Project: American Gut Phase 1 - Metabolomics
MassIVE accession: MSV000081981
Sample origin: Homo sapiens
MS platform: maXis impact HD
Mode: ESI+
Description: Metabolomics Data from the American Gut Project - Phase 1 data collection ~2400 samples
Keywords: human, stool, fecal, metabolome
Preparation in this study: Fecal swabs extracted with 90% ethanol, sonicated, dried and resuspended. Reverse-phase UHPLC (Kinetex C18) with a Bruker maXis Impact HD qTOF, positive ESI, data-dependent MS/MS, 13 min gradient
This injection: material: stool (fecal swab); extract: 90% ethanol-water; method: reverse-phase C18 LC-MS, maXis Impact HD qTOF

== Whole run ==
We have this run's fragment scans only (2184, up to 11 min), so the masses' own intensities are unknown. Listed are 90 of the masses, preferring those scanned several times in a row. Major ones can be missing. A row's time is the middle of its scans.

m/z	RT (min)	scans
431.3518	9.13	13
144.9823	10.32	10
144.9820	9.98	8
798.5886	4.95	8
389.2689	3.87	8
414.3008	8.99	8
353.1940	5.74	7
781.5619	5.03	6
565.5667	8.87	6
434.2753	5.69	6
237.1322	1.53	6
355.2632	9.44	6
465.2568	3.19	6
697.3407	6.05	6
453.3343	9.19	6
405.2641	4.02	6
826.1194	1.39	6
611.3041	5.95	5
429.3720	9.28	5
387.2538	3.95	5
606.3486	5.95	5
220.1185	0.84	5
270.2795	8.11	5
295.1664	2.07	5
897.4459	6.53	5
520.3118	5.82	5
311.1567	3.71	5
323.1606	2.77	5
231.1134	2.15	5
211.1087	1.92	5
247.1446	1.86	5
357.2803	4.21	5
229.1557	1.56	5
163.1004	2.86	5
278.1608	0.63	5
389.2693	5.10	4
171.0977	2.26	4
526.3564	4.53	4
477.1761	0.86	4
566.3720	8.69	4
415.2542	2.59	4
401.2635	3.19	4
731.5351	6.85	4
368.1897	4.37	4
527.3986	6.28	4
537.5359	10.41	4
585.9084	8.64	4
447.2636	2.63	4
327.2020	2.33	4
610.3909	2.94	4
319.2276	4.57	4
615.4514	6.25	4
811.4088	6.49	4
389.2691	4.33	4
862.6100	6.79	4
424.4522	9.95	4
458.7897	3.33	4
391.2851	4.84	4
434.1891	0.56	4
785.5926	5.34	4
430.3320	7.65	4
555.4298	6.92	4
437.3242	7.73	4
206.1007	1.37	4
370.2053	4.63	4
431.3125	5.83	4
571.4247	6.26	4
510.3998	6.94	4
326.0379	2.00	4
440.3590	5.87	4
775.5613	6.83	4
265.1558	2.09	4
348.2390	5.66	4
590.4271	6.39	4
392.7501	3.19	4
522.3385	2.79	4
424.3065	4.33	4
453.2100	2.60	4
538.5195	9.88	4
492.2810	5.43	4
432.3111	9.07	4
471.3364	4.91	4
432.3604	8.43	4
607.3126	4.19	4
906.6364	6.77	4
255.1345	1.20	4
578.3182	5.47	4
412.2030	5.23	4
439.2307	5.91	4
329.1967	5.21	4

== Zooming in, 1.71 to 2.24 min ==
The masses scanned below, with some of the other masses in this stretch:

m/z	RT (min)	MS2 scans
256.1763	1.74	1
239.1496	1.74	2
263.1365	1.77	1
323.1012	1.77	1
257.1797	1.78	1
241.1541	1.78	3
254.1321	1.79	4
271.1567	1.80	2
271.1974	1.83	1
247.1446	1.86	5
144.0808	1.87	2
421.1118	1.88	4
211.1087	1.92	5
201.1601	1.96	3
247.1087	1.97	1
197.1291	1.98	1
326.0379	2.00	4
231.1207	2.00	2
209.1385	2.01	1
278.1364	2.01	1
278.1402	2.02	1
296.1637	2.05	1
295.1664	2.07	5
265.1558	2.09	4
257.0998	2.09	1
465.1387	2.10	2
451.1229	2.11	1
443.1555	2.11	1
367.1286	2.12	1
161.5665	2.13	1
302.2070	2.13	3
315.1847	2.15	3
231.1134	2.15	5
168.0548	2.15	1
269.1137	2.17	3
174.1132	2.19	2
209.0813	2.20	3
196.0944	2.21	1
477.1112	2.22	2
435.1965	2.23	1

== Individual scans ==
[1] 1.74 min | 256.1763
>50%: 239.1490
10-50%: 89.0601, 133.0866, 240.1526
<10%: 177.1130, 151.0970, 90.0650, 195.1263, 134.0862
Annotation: Likely pentaethylene glycol, OCCOCCOCCOCCOCCO (C10H22O6, [M+NH4]+). (p = 0.75). Likely class: Organooxygen compounds.
Ranked candidates for C10H22O6 [M+NH4]+: pentaethylene glycol, OCCOCCOCCOCCOCCO, p=75%; none of these, p=25%
Peak assignments: 89.0601 C4H9O2+ from *CCOCCO; 133.0866 C6H13O3+ from *CCOCCOCCO; 151.0970 C6H15O4+ from *OCCOCCOCCO; 177.1130 C8H17O4+ from *CCOCCOCCOCCO; 239.1490 C10H23O6+ (NH3 lost)

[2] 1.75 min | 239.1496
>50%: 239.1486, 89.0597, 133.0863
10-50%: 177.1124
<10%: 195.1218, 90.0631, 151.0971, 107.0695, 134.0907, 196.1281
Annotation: Comes out with scan 1, and together they fit one molecule, C10H22O6, as [M+NH4]+ there and [M+H]+ here. Likely pentaethylene glycol, OCCOCCOCCOCCOCCO (C10H22O6, [M+H]+). (p = 0.75). Likely class: Organooxygen compounds.
Ranked candidates for C10H22O6 [M+H]+: pentaethylene glycol, OCCOCCOCCOCCOCCO, p=75%; none of these, p=25%
Peak assignments: 89.0597 C4H9O2+ from *CCOCCO; 133.0863 C6H13O3+ from *CCOCCOCCO; 151.0971 C6H15O4+ from *OCCOCCOCCO; 177.1124 C8H17O4+ from *CCOCCOCCOCCO; 239.1486 C10H23O6+ (precursor)

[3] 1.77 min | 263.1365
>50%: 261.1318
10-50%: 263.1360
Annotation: Best ion formula, uncertain: C12H20N2NaO3+. This ion alone may not settle the call.

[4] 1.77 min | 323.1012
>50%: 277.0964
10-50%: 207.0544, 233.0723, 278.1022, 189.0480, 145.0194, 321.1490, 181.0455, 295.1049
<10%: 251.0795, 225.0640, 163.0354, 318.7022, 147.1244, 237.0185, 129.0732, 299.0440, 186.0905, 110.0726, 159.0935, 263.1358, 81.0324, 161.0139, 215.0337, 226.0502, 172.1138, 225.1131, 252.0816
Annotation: Best ion formula, uncertain: C16H16N2NaO4+. (p = 0.57).
Peak assignments: 207.0544 C11H8N2NaO+ (C5H8O3 lost); 215.0337 C12H7O4+ (C4H9N2Na lost); 225.0640 C11H10N2NaO2+ (C5H6O2 lost); 226.0502 C13H8NO3+ (C3H8NNaO lost); 233.0723 C15H9N2O+; 251.0795 C13H12N2NaO2+ (C3H4O2 lost); 277.0964 C15H14N2NaO2+ (CH2O2 lost); 295.1049 C15H16N2NaO3+ (CO lost)

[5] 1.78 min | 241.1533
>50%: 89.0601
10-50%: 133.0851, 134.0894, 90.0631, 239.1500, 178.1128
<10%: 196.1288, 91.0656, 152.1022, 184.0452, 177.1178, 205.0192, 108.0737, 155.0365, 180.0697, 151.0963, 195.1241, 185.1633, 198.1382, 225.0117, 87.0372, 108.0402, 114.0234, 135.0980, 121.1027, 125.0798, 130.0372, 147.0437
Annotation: Best ion formula, uncertain: C12H21N2O3+. A better scan would help confirm this.

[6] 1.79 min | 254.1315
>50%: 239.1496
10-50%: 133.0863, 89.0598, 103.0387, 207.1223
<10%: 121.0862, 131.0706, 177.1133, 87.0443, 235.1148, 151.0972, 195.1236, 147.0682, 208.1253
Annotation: Unassigned.

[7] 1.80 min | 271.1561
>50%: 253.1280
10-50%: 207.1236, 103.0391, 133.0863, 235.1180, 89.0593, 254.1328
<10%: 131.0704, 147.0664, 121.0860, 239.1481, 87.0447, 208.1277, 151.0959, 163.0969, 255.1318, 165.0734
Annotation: Fragments with one fitting formula: 133.0863 C6H13O3+, 121.0860 C5H13O3+.

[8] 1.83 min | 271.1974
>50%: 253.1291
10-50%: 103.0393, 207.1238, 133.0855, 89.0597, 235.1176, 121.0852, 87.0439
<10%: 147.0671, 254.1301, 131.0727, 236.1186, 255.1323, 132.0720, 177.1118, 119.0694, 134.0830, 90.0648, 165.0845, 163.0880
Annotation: Fragments with one fitting formula: 89.0597 C4H9O2+.

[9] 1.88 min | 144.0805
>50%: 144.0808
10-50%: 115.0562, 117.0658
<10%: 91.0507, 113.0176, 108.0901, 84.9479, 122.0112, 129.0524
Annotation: Best ion formula, uncertain: C10H10N+.

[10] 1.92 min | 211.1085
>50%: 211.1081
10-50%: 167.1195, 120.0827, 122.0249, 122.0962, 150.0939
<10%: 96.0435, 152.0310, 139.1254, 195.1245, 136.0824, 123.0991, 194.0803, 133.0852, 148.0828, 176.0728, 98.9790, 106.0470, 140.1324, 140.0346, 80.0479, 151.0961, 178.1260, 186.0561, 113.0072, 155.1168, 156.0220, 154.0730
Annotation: Composition C10H15N2O3+; not identified further. A better scan would help confirm this.

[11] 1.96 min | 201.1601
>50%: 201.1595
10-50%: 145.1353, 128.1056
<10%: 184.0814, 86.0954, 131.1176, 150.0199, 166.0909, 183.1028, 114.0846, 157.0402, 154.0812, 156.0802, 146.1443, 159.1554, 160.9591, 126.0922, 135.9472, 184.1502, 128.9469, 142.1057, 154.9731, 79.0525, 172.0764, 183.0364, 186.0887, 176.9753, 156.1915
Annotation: Best ion formula, uncertain: C10H21N2O2+.

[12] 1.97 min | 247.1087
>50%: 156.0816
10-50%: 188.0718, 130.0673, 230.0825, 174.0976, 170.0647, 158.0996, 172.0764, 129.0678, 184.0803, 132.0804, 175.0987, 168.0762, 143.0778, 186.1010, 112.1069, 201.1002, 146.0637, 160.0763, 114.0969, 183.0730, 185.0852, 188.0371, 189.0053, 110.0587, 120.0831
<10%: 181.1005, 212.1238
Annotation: Mass differences fit NH3 to 230.0825, C2H5NO2 to 172.0764. Tentative formulas, best first: C13H15N2O3+, score 0.96. If right, neutral C13H14N2O3, [M+H]+. If C13H15N2O3+: peaks explained: 230.0825 C13H12NO3+, 188.0718 C11H10NO2+, 172.0764 C11H10NO+, 160.0763 C10H10NO+, 156.0816 C11H10N+, 132.0804 C9H10N+.

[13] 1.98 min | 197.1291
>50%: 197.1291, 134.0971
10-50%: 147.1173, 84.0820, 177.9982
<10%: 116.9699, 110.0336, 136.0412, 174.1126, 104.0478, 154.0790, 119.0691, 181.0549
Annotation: Fragments with one fitting formula: 147.1173 C11H15+, 134.0971 C9H12N+.

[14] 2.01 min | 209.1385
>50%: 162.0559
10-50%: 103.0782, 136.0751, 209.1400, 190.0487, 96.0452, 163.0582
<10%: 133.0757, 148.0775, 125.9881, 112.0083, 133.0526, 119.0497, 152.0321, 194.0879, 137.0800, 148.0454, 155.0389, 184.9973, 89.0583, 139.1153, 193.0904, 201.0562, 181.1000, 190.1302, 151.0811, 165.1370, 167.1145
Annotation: Best ion formula, uncertain: C9H21O5+. Much of the strong signal is not assigned to this ion.

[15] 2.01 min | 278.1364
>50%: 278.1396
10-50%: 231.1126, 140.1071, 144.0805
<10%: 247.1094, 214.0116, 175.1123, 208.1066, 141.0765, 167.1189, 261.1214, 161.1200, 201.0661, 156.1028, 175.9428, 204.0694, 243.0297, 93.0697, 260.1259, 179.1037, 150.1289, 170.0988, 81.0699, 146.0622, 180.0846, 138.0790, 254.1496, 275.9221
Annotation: Mass differences fit H2O to 260.1259. Fragments with one fitting formula: 156.1028 C8H14NO2+, 150.1289 C10H16N+, 141.0765 C5H9N4O+, 93.0697 C7H9+, 81.0699 C6H9+.

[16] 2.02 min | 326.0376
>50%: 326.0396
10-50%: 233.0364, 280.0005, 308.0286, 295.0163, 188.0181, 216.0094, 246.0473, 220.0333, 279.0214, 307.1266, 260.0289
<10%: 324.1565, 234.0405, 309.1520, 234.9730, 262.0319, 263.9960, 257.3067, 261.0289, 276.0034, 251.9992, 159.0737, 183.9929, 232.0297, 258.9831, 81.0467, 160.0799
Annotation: Likely Urothion, CSc1c(C(O)CO)sc2nc3nc(N)[nH]c(=O)c3nc12 (C11H11N5O3S2, [M+H]+).

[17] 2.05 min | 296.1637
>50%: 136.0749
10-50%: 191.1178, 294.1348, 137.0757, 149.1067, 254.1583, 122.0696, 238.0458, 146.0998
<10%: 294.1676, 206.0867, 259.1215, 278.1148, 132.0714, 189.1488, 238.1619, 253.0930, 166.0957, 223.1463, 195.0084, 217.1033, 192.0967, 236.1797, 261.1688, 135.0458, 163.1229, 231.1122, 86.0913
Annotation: Fragments with one fitting formula: 163.1229 C10H15N2+, 149.1067 C9H13N2+.

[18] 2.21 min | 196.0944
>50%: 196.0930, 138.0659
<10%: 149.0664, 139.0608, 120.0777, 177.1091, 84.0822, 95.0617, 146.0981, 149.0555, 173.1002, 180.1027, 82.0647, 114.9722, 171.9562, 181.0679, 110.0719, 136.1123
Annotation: Ion C8H15NNaO3+, likely [M+Na]+ of C8H15NO3; structure open. This ion alone may not settle the call. (p = 0.72).
Peak assignments: 82.0647 C5H8N+ (C3H7NaO3 lost); 120.0777 C6H11NNa+ (C2H4O3 lost); 196.0930 C8H15NNaO3+ (precursor)

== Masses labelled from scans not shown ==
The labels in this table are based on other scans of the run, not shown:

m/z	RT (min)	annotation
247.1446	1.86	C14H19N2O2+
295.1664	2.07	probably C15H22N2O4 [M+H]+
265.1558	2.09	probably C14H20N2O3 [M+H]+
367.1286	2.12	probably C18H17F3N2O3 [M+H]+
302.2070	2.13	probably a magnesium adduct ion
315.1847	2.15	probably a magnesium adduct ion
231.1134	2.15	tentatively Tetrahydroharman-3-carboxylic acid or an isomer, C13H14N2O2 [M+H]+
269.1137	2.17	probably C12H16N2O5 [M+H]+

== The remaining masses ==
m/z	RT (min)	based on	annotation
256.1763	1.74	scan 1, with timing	probably [M+NH4]+ of the molecule that gives 239.1496 (likely pentaethylene glycol), usually a lab contaminant
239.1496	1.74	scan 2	likely pentaethylene glycol, C10H22O6 [M+H]+, usually a lab contaminant
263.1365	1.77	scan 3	tentatively C12H20N2NaO3+
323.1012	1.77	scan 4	tentatively C16H16N2NaO4+
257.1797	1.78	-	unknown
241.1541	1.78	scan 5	tentatively C12H21N2O3+
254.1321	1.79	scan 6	unknown
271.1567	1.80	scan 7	unknown
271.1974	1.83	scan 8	unknown
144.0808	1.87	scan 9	tentatively C10H10N+
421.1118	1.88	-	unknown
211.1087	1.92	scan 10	probably C10H15N2O3+
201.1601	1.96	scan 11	tentatively C10H21N2O2+
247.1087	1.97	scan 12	unknown
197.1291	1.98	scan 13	unknown
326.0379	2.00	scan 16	likely Urothion, C11H11N5O3S2 [M+H]+
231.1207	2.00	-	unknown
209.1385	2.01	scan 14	tentatively C9H21O5+ (the spectrum may be mixed)
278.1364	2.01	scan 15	unknown
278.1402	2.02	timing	probably [M+H-NH3]+ of the molecule that gives 295.1664 (C15H22N2O4)
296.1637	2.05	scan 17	unknown
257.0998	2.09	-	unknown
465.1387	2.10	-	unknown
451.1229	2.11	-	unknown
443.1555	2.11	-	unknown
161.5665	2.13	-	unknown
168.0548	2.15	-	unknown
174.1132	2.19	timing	probably [M+H]+ of the molecule that gives 196.0944 (C8H15NO3)
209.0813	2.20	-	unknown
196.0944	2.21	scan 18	probably C8H15NO3 [M+Na]+
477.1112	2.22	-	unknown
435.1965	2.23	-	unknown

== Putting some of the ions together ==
- At 1.74 min, 2 masses probably come from one molecule, likely pentaethylene glycol (C10H22O6), usually a lab contaminant: 239.1496 [M+H]+ and 256.1763 [M+NH4]+.
- At 2.07 min, 2 masses probably come from one molecule, C15H22N2O4: 295.1664 [M+H]+ and 278.1402 [M+H-NH3]+.
- At 2.21 min, 2 masses probably come from one molecule, C8H15NO3: 196.0944 [M+Na]+ and 174.1132 [M+H]+.